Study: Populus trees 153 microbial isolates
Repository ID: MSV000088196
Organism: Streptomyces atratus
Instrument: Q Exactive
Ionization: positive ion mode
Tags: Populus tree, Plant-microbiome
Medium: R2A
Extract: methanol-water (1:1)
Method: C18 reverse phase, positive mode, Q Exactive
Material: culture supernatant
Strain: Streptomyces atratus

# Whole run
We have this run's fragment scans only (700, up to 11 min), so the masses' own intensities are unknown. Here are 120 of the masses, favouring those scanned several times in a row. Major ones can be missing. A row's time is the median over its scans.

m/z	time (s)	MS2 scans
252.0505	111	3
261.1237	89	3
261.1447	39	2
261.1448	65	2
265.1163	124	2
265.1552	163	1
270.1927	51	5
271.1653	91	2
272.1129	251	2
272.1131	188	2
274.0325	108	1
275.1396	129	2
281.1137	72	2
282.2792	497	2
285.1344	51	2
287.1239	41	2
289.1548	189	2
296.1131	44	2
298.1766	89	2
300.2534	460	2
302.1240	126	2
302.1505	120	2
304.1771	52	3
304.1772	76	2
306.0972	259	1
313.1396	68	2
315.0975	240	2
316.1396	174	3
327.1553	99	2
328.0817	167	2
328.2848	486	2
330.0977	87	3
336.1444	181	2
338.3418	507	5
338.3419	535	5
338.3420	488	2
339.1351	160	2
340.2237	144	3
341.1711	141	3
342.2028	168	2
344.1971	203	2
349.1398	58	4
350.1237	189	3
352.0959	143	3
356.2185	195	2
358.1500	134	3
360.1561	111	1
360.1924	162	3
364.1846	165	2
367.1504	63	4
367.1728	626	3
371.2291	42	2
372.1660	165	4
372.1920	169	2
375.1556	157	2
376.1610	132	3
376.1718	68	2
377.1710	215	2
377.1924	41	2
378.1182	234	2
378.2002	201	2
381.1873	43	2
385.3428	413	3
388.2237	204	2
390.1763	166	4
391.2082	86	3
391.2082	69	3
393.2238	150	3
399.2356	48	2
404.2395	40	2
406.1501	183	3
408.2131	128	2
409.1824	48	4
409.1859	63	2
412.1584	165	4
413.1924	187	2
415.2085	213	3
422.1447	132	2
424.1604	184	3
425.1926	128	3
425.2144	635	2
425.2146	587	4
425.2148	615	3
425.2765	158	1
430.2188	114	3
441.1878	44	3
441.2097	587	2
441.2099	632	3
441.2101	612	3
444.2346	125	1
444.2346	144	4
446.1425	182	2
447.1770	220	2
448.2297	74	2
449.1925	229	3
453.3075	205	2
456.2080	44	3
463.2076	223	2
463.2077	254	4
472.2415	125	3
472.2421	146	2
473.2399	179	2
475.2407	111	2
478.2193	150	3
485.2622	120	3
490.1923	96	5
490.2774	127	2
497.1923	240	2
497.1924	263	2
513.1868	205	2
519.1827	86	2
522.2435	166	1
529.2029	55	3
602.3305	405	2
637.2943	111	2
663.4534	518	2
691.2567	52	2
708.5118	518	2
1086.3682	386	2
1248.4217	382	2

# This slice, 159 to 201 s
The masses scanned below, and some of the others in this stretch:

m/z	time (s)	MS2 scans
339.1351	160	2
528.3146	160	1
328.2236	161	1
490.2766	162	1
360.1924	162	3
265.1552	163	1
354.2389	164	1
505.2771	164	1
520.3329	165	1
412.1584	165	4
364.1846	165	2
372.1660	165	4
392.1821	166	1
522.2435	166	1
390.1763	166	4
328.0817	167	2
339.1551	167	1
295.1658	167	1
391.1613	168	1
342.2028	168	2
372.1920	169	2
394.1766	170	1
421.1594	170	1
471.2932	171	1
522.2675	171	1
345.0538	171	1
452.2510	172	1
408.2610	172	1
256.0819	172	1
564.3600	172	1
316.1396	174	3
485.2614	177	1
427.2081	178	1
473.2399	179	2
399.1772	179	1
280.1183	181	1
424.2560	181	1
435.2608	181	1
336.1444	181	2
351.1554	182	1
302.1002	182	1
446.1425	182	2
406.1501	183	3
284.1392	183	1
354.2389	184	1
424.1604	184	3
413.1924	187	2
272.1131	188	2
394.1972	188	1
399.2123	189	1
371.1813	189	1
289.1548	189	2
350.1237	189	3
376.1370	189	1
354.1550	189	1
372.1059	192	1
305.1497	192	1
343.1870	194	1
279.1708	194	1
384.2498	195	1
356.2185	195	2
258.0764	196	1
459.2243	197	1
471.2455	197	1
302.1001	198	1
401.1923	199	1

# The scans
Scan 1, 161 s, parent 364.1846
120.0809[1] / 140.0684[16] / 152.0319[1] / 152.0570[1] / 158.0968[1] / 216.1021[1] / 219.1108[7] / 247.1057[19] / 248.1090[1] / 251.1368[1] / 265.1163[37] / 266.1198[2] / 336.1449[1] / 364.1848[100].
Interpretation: Ion C16H27N3NaO5+, likely [M+Na]+ of C16H27N3O5; structure open.
Fragment ions:
  364.1848 C16H27N3NaO5+ precursor
  265.1163 C11H18N2NaO4+ loss of C5H9NO
  247.1057 C11H16N2NaO3+
  219.1108 C10H16N2NaO2+
  140.0684 C5H11NNaO2+

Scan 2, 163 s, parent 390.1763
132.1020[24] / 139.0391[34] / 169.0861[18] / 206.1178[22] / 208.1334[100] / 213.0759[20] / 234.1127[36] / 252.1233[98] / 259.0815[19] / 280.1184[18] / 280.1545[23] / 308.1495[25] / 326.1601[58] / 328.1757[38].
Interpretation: Ion formula C17H28NO9+; adduct and structure open. Likely class: Carboxylic acids and derivatives.
Fragment ions:
  328.1757 C16H26NO6+ loss of CH2O3
  326.1601 C16H24NO6+ loss of CH2O2 + H2O
  308.1495 C16H22NO5+
  280.1545 C15H22NO4+
  280.1184 C14H18NO5+
  259.0815 C11H15O7+
  252.1233 C13H18NO4+
  213.0759 C10H13O5+
  208.1334 C12H18NO2+
  206.1178 C12H16NO2+
  169.0861 C9H13O3+
  139.0391 C7H7O3+
  132.1020 C6H14NO2+

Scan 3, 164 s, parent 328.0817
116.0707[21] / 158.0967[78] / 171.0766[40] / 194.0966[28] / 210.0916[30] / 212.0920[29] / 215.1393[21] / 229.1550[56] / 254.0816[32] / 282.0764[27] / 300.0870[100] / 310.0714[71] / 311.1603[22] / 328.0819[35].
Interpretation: Ion C17H14NO6+, likely [M+H]+ of C17H13NO6; structure open.

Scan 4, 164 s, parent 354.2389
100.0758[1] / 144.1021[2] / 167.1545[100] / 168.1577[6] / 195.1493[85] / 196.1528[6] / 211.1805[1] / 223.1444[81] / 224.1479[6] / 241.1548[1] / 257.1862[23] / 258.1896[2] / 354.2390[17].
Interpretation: Ion C18H32N3O4+, likely [M+H]+ of C18H31N3O4; structure open. Likely class: Carboxylic acids and derivatives.
Fragment ions:
  354.2390 C18H32N3O4+ precursor
  257.1862 C13H25N2O3+ loss of C5H7NO
  223.1444 C12H19N2O2+
  195.1493 C11H19N2O+
  167.1545 C10H19N2+

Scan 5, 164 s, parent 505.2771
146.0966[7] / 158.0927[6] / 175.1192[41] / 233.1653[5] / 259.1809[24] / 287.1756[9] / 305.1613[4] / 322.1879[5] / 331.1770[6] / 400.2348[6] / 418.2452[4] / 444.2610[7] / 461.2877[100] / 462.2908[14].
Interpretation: Ion C24H37N6O6+, likely [M+H]+ of C24H36N6O6; structure open.
Fragment ions:
  461.2877 C23H37N6O4+ loss of CO2
  444.2610 C23H34N5O4+ loss of CH3NO2
  418.2452 C21H32N5O4+ loss of C3H5NO2
  400.2348 C21H30N5O3+
  331.1770 C17H23N4O3+
  322.1879 C15H24N5O3+
  287.1756 C17H23N2O2+
  259.1809 C16H23N2O+
  233.1653 C14H21N2O+
  175.1192 C6H15N4O2+
  158.0927 C6H12N3O2+
  146.0966 C10H12N+

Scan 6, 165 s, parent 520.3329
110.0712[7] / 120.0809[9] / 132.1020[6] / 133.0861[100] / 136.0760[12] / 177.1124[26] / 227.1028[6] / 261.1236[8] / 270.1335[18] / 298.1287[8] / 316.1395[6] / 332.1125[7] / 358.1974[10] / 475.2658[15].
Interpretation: [M+NH4]+ of C22H46O12, probably undecaethylene glycol, OCCOCCOCCOCCOCCOCCOCCOCCOCCOCCOCCO. Likely class: Organooxygen compounds.
Fragment ions:
  270.1335 C13H20NO5+
  177.1124 C8H17O4+ from *CCOCCOCCOCCO
  133.0861 C6H13O3+ from *CCOCCOCCO
Ranked candidates for C22H46O12 [M+NH4]+:
  undecaethylene glycol, OCCOCCOCCOCCOCCOCCOCCOCCOCCOCCOCCO: 83%
  something else: 17%

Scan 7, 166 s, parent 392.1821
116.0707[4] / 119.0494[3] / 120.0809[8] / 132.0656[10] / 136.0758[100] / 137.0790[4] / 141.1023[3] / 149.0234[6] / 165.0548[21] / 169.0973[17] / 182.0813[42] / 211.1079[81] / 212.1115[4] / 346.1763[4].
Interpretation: Ion C19H26N3O6+, likely [M+H]+ of C19H25N3O6; structure open.
Fragment ions:
  211.1079 C10H15N2O3+
  182.0813 C9H12NO3+
  169.0973 C8H13N2O2+
  165.0548 C9H9O3+
  149.0234 C8H5O3+
  136.0758 C8H10NO+
  132.0656 C5H10NO3+

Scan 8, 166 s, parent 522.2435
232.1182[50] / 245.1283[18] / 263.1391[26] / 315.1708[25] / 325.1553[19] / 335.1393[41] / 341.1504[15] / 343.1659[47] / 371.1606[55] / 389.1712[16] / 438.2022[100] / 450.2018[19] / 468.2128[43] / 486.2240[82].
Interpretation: Mass differences fit 2 H2O to 486.2240, 3 H2O to 468.2128.

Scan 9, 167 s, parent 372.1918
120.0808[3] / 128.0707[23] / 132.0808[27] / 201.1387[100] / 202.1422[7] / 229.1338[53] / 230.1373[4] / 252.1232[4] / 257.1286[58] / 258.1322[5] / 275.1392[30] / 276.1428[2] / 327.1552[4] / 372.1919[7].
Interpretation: Ion C20H26N3O4+, likely [M+H]+ of C20H25N3O4; structure open. Likely class: Carboxylic acids and derivatives.
Fragment ions:
  372.1919 C20H26N3O4+ precursor
  275.1392 C15H19N2O3+ loss of C5H7NO
  257.1286 C15H17N2O2+
  252.1232 C13H18NO4+
  229.1338 C14H17N2O+
  201.1387 C13H17N2+
  132.0808 C9H10N+
  128.0707 C6H10NO2+

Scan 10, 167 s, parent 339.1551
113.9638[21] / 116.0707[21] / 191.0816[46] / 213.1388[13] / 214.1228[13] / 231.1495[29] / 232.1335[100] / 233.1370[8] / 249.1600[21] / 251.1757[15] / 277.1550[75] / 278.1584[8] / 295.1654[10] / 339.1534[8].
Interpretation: Ion C16H23N2O6+, likely [M+H]+ of C16H22N2O6; structure open. A better scan would help confirm this.
Fragment ions:
  339.1534 C16H23N2O6+ precursor
  295.1654 C15H23N2O4+ loss of CO2
  277.1550 C15H21N2O3+ loss of CH2O3
  251.1757 C14H23N2O2+ loss of C2O4
  249.1600 C14H21N2O2+ loss of C2H2O4
  232.1335 C14H18NO2+
  231.1495 C14H19N2O+
  214.1228 C14H16NO+
  213.1388 C14H17N2+
  191.0816 C10H11N2O2+
  116.0707 C5H10NO2+

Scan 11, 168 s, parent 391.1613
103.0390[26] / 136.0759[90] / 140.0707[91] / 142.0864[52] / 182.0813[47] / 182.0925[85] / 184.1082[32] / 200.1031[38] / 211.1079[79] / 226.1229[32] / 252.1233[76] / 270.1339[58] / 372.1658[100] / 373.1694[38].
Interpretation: Ion C18H23N4O6+, likely [M+H]+ of C18H22N4O6; structure open.
Fragment ions:
  270.1339 C13H20NO5+
  252.1233 C13H18NO4+
  226.1229 C15H16NO+
  211.1079 C10H15N2O3+
  200.1031 C8H14N3O3+
  184.1082 C8H14N3O2+
  182.0925 C8H12N3O2+
  182.0813 C9H12NO3+
  142.0864 C7H12NO2+
  140.0707 C7H10NO2+
  136.0759 C8H10NO+
  103.0390 C4H7O3+

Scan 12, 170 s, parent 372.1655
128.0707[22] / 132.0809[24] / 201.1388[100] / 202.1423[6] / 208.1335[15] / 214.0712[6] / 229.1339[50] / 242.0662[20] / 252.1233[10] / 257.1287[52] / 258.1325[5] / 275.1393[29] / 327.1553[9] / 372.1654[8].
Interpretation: Ion formula C17H26NO8+; adduct and structure open. A better scan would help confirm this. Some main peaks are unassigned, so the spectrum may be mixed.

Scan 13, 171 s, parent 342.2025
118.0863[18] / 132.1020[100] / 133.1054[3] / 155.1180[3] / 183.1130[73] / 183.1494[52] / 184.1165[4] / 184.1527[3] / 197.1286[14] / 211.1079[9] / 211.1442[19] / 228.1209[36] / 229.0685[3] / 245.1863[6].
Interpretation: Appears at about the same time as scan 1, and the two masses fit one molecule, C16H27N3O5, as [M+Na]+ there and [M+H]+ here. That would make the ion C16H28N3O5+.
Fragment ions:
  245.1863 C12H25N2O3+ loss of C4H3NO2
  211.1442 C11H19N2O2+
  211.1079 C10H15N2O3+
  197.1286 C10H17N2O2+
  183.1494 C10H19N2O+
  183.1130 C9H15N2O2+
  132.1020 C6H14NO2+
  118.0863 C5H12NO2+

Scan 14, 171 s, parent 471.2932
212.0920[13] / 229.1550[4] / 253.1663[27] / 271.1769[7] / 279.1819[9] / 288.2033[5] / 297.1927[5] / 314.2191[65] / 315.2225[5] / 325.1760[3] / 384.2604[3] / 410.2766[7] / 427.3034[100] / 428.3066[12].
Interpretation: Mass differences fit CO2 to 427.3034.

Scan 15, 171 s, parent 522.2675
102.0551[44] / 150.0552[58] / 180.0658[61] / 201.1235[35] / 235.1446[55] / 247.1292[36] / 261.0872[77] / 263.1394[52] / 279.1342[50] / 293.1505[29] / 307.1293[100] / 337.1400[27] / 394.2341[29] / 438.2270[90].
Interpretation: Tentative composition C27H40NO9+. The call may need more than this one scan.

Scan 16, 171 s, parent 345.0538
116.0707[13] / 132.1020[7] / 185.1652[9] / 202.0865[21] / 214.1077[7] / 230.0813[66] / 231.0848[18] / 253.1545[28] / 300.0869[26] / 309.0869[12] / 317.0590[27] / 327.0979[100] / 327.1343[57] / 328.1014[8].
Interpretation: Mass differences fit CO to 317.0590. Small ions: 132.1020 C6H14NO2+, 116.0707 C5H10NO2+.

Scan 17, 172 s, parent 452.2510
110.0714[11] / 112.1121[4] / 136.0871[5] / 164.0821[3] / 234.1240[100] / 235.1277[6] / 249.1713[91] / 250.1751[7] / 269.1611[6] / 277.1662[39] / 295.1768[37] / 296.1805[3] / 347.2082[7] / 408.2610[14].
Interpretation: Tentative composition C21H34N5O6+.
Fragment ions:
  408.2610 C20H34N5O4+ loss of CO2
  347.2082 C18H27N4O3+
  295.1768 C14H23N4O3+
  277.1662 C14H21N4O2+
  269.1611 C12H21N4O3+
  249.1713 C13H21N4O+
  234.1240 C12H16N3O2+
  136.0871 C7H10N3+
  110.0714 C5H8N3+

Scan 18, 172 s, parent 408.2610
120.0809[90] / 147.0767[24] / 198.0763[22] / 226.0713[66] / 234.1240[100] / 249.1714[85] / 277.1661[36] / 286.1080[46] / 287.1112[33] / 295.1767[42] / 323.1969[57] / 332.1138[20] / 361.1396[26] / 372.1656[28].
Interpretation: Ion C20H34N5O4+, likely [M+H]+ of C20H33N5O4; structure open. A better scan would help confirm this.
Fragment ions:
  323.1969 C17H27N2O4+ loss of C3H7N3
  295.1767 C14H23N4O3+
  277.1661 C14H21N4O2+
  249.1714 C13H21N4O+
  234.1240 C12H16N3O2+
  198.0763 C9H12NO4+
  147.0767 C5H11N2O3+

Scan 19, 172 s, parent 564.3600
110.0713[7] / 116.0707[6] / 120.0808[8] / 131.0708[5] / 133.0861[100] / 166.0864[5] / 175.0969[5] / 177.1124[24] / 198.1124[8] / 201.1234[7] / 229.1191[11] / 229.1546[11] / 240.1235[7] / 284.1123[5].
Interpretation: [M+NH4]+ of C24H50O13, probably dodecaethylene glycol, OCCOCCOCCOCCOCCOCCOCCOCCOCCOCCOCCOCCO. Likely class: Organooxygen compounds.
Fragment ions:
  284.1123 C13H18NO6+
  240.1235 C12H18NO4+
  198.1124 C10H16NO3+
  177.1124 C8H17O4+ from *CCOCCOCCOCCO
  175.0969 C8H15O4+
  166.0864 C9H12NO2+
  133.0861 C6H13O3+ from *CCOCCOCCO
  131.0708 C6H11O3+
Ranked candidates for C24H50O13 [M+NH4]+:
  dodecaethylene glycol, OCCOCCOCCOCCOCCOCCOCCOCCOCCOCCOCCOCCO: 75%
  something else: 25%

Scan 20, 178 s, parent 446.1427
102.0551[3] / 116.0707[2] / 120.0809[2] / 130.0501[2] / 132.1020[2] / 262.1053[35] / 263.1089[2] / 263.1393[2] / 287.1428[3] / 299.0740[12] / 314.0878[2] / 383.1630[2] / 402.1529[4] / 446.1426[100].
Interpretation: Ion C20H25NNaO9+, likely [M+Na]+ of C20H25NO9; structure open.
Fragment ions:
  446.1426 C20H25NNaO9+ precursor
  402.1529 C19H25NNaO7+ loss of CO2
  314.0878 C13H16NO8+
  299.0740 C11H16NaO8+
  262.1053 C12H17NNaO4+
  132.1020 C6H14NO2+
  130.0501 C5H8NO3+
  116.0707 C5H10NO2+
  102.0551 C4H8NO2+

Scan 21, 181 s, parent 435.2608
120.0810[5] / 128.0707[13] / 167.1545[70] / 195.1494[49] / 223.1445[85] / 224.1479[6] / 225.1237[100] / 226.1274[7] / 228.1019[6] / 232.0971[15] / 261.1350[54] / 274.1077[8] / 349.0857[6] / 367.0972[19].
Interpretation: Ion C22H35N4O5+, likely [M+H]+ of C22H34N4O5; structure open.
Fragment ions:
  274.1077 C15H16NO4+
  261.1350 C13H17N4O2+
  232.0971 C13H14NO3+
  228.1019 C14H14NO2+
  225.1237 C11H17N2O3+
  223.1445 C12H19N2O2+
  195.1494 C11H19N2O+
  167.1545 C10H19N2+
  128.0707 C6H10NO2+

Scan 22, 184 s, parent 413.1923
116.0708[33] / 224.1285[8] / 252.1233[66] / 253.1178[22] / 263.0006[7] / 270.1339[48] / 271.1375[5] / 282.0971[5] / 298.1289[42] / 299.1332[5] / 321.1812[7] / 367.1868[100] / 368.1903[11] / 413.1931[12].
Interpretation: Ion C19H29N2O8+, likely [M+H]+ of C19H28N2O8; structure open. Likely class: Carboxylic acids and derivatives.
Fragment ions:
  413.1931 C19H29N2O8+ precursor
  367.1868 C18H27N2O6+ loss of CH2O2
  321.1812 C17H25N2O4+ loss of C2H4O4
  298.1289 C14H20NO6+
  282.0971 C13H16NO6+
  270.1339 C13H20NO5+
  253.1178 C12H17N2O4+
  252.1233 C13H18NO4+
  224.1285 C12H18NO3+
  116.0708 C5H10NO2+

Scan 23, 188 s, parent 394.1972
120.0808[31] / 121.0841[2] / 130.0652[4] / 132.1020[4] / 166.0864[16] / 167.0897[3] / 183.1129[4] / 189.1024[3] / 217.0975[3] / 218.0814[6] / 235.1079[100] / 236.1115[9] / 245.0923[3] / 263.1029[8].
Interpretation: Ion C19H28N3O6+, likely [M+H]+ of C19H27N3O6; structure open.
Fragment ions:
  263.1029 C13H15N2O4+
  235.1079 C12H15N2O3+
  218.0814 C12H12NO3+
  166.0864 C9H12NO2+
  132.1020 C6H14NO2+
Ranked candidates for C19H27N3O6 [M+H]+:
  Asp-Phe-Leu, CC(C)CC(NC(=O)C(Cc1ccccc1)NC(=O)C(N)CC(=O)O)C(=O)O: 11%
  Asp-Phe-Ile, CCC(C)C(NC(=O)C(Cc1ccccc1)NC(=O)C(N)CC(=O)O)C(=O)O: 8%
  something else: 81%

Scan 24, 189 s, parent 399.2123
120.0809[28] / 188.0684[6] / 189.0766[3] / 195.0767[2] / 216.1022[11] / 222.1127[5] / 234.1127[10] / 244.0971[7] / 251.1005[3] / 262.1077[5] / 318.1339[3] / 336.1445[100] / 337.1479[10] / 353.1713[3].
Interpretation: Tentative composition C19H31N2O7+.
Fragment ions:
  336.1445 C17H22NO6+
  234.1127 C13H16NO3+
  222.1127 C12H16NO3+
  216.1022 C13H14NO2+

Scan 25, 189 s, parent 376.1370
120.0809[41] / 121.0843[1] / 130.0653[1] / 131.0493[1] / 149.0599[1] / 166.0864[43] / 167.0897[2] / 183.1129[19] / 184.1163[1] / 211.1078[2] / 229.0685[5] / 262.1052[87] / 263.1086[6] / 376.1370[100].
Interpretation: Ion C17H23NNaO7+, likely [M+Na]+ of C17H23NO7; structure open. Likely class: Carboxylic acids and derivatives. A better scan would help confirm this.
Fragment ions:
  376.1370 C17H23NNaO7+ precursor
  262.1052 C12H17NNaO4+
  229.0685 C8H14NaO6+
  166.0864 C9H12NO2+

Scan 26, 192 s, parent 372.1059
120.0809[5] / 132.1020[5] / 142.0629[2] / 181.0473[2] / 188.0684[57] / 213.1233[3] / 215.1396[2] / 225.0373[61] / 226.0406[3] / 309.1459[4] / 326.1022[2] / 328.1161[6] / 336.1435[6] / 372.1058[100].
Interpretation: Tentative composition C17H19NNaO7+. Another ion of the same compound would help confirm this.
Fragment ions:
  372.1058 C17H19NNaO7+ precursor
  328.1161 C16H19NNaO5+ loss of CO2
  225.0373 C8H10NaO6+
  188.0684 C9H11NNaO2+
  132.1020 C6H14NO2+

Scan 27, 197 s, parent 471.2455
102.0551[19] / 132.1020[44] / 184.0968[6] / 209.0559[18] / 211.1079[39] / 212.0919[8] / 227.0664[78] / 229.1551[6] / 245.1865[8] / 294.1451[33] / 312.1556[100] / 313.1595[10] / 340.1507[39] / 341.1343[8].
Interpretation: Tentative composition C21H35N4O8+.
Fragment ions:
  341.1343 C15H21N2O7+
  340.1507 C15H22N3O6+
  312.1556 C14H22N3O5+
  294.1451 C14H20N3O4+
  245.1865 C12H25N2O3+
  229.1551 C11H21N2O3+
  227.0664 C9H11N2O5+
  212.0919 C10H14NO4+
  211.1079 C10H15N2O3+
  209.0559 C9H9N2O4+
  184.0968 C9H14NO3+
  132.1020 C6H14NO2+
  102.0551 C4H8NO2+

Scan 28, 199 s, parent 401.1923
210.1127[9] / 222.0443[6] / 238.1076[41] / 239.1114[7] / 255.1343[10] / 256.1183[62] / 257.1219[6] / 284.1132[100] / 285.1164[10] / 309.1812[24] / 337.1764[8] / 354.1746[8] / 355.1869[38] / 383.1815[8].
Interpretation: Ion C18H29N2O8+, likely [M+H]+ of C18H28N2O8; structure open. A better scan would help confirm this.
Fragment ions:
  383.1815 C18H27N2O7+ loss of H2O
  355.1869 C17H27N2O6+ loss of CH2O2
  337.1764 C17H25N2O5+ loss of CH2O2 + H2O
  309.1812 C16H25N2O4+ loss of C2H4O4
  284.1132 C13H18NO6+
  256.1183 C12H18NO5+
  255.1343 C12H19N2O4+
  238.1076 C12H16NO4+
  210.1127 C11H16NO3+

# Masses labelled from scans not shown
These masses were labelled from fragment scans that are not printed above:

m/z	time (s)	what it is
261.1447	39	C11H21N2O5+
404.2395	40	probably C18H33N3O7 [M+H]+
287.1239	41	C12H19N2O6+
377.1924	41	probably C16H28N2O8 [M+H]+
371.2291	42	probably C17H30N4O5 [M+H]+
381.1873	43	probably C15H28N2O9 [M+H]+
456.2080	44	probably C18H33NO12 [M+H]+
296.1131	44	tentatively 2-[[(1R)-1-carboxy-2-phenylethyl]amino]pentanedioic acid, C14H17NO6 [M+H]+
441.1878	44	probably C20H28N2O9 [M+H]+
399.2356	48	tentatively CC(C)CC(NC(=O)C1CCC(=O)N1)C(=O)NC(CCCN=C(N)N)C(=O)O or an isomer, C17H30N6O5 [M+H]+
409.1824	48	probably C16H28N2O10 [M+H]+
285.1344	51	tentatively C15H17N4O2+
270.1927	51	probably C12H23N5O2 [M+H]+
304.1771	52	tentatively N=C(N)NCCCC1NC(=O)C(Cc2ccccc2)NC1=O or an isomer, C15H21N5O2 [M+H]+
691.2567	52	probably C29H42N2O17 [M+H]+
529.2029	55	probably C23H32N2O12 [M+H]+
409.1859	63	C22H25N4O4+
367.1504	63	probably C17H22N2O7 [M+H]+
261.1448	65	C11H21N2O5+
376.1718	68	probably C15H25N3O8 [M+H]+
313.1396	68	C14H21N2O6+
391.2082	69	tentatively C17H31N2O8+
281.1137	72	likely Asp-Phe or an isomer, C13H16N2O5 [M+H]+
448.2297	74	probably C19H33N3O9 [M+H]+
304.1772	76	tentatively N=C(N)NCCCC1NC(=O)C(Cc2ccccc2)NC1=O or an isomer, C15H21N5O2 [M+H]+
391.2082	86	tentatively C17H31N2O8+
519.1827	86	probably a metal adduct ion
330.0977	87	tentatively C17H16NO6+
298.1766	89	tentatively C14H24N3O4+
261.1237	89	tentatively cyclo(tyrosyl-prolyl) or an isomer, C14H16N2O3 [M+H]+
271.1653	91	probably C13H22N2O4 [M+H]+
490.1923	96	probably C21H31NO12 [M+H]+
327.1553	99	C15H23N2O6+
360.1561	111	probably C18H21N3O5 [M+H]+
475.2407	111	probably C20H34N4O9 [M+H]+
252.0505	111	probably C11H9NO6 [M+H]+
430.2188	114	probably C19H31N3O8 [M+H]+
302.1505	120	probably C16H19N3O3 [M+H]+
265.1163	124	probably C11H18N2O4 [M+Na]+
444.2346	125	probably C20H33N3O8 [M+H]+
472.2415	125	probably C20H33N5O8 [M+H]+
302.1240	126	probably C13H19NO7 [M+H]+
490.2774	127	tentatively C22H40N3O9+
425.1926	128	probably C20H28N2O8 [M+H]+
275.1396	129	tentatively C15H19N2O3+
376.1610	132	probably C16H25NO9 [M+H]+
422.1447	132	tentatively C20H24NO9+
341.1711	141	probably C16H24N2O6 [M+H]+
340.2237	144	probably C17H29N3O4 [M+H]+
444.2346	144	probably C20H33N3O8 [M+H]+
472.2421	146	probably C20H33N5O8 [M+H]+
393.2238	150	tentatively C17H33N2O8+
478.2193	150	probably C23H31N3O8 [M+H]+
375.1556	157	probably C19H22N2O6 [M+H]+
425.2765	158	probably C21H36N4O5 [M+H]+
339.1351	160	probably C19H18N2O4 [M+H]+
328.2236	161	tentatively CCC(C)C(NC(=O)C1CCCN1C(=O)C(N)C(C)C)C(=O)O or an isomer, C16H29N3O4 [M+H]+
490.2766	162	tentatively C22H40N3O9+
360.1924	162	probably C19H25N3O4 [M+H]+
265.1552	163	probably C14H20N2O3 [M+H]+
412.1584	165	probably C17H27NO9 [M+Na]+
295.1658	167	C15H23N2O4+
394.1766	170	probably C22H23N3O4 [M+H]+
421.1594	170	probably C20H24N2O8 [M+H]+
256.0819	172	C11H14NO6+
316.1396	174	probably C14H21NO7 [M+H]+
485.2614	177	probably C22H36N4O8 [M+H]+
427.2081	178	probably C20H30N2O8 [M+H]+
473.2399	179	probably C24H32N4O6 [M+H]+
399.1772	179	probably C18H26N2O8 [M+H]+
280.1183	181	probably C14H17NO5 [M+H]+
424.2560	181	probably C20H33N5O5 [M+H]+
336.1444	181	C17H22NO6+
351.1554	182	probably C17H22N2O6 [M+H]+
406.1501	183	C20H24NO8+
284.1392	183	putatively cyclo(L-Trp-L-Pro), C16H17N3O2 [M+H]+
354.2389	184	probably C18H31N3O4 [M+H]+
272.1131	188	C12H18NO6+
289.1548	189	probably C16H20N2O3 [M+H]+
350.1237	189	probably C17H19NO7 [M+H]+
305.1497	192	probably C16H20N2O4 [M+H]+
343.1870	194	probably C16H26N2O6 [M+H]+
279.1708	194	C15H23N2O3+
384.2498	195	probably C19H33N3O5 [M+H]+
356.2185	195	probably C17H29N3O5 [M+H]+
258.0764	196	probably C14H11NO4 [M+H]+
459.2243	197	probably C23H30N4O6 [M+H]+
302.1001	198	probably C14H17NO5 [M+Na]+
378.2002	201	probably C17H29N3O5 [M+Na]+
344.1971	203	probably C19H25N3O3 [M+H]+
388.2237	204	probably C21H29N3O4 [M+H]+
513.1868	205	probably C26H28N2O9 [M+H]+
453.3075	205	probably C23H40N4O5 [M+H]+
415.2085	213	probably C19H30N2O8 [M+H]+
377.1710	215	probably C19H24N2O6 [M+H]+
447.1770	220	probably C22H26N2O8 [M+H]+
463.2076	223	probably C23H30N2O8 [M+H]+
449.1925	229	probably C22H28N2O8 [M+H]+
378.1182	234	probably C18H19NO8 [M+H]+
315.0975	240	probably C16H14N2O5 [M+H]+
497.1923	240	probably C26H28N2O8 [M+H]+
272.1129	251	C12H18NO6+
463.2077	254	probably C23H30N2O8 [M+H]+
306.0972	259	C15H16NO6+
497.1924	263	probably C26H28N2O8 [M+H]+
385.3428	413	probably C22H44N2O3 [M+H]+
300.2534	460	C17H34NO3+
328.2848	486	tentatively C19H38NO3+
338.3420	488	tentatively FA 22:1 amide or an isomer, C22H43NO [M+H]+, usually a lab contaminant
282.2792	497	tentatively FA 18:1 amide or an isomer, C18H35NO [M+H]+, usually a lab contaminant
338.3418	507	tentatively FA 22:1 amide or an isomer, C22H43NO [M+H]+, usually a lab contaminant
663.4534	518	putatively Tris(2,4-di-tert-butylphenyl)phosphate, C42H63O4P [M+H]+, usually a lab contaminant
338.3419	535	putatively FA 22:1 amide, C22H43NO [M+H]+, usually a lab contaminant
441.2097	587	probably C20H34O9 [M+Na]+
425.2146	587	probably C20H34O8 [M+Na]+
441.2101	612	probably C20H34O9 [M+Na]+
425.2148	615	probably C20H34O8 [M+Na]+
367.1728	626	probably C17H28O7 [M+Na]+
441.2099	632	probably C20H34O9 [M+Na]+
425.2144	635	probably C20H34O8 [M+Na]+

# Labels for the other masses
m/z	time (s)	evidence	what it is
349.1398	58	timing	probably [M+H-H2O]+ of the molecule that gives 367.1504 (C17H22N2O7)
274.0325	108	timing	probably [M+Na]+ of the molecule that gives 252.0505 (C11H9NO6)
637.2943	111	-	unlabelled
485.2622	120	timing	probably [2M+H]+ of the molecule that gives 265.1163 (C11H18N2O4)
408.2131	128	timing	probably [M+H-2H2O]+ of the molecule that gives 444.2346 (C20H33N3O8)
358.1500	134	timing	probably [M+H-H2O]+ of the molecule that gives 376.1610 (C16H25NO9)
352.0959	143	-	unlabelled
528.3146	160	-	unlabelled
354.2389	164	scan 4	probably C18H31N3O4 [M+H]+
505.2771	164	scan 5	probably C24H36N6O6 [M+H]+
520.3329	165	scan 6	likely undecaethylene glycol, C22H46O12 [M+NH4]+, usually a lab contaminant
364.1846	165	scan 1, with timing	probably [M+Na]+ of the molecule that gives 342.2028 (C16H27N3O5)
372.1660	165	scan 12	probably C17H26NO8+ (the spectrum may be mixed)
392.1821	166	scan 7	probably C19H25N3O6 [M+H]+
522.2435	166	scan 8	unlabelled
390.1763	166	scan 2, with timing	probably [M+H]+ of the molecule that gives 412.1584 (C17H27NO9)
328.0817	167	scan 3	probably C17H13NO6 [M+H]+
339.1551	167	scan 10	probably C16H22N2O6 [M+H]+
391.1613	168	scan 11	probably C18H22N4O6 [M+H]+
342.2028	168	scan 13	probably C16H27N3O5 [M+H]+
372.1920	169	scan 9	probably C20H25N3O4 [M+H]+
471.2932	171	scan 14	unlabelled
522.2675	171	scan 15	tentatively C27H40NO9+
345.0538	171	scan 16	unlabelled
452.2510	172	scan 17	tentatively C21H34N5O6+
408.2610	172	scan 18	probably C20H33N5O4 [M+H]+
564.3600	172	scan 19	likely dodecaethylene glycol, C24H50O13 [M+NH4]+, usually a lab contaminant
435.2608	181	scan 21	probably C22H34N4O5 [M+H]+
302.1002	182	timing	probably [M+Na]+ of the molecule that gives 280.1183 (C14H17NO5)
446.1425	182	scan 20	probably C20H25NO9 [M+Na]+
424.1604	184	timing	probably [M+H]+ of the molecule that gives 446.1425 (C20H25NO9)
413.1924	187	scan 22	probably C19H28N2O8 [M+H]+
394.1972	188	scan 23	probably C19H27N3O6 [M+H]+
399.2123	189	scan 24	tentatively C19H31N2O7+
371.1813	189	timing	probably [M+NH4]+ of the molecule that gives 376.1370 (C17H23NO7)
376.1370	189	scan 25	probably C17H23NO7 [M+Na]+
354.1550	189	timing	probably [M+H]+ of the molecule that gives 376.1370 (C17H23NO7)
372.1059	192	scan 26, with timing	probably [M+Na]+ of the molecule that gives 350.1237 (C17H19NO7)
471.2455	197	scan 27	tentatively C21H35N4O8+
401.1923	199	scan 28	probably C18H28N2O8 [M+H]+
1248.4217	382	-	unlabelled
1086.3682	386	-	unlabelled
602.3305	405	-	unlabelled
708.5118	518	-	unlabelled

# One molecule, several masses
- At 63 s, 2 masses probably come from one molecule, C17H22N2O7: 367.1504 [M+H]+ and 349.1398 [M+H-H2O]+.
- At 111 s, 2 masses probably come from one molecule, C11H9NO6: 252.0505 [M+H]+ and 274.0325 [M+Na]+.
- At 124 s, 2 masses probably come from one molecule, C11H18N2O4: 265.1163 [M+Na]+ and 485.2622 [2M+H]+.
- At 125 s, 2 masses probably come from one molecule, C20H33N3O8: 444.2346 [M+H]+ and 408.2131 [M+H-2H2O]+.
- At 132 s, 2 masses probably come from one molecule, C16H25NO9: 376.1610 [M+H]+ and 358.1500 [M+H-H2O]+.
- At 165 s, 2 masses probably come from one molecule, C17H27NO9: 412.1584 [M+Na]+ and 390.1763 [M+H]+.
- At 168 s, 2 masses probably come from one molecule, C16H27N3O5: 342.2028 [M+H]+ and 364.1846 [M+Na]+.
- At 181 s, 2 masses probably come from one molecule, C14H17NO5: 280.1183 [M+H]+ and 302.1002 [M+Na]+.
- At 182 s, 2 masses probably come from one molecule, C20H25NO9: 446.1425 [M+Na]+ and 424.1604 [M+H]+.
- At 189 s, 2 masses probably come from one molecule, C17H19NO7: 350.1237 [M+H]+ and 372.1059 [M+Na]+.
- At 189 s, 3 masses probably come from one molecule, C17H23NO7: 376.1370 [M+Na]+, 354.1550 [M+H]+ and 371.1813 [M+NH4]+.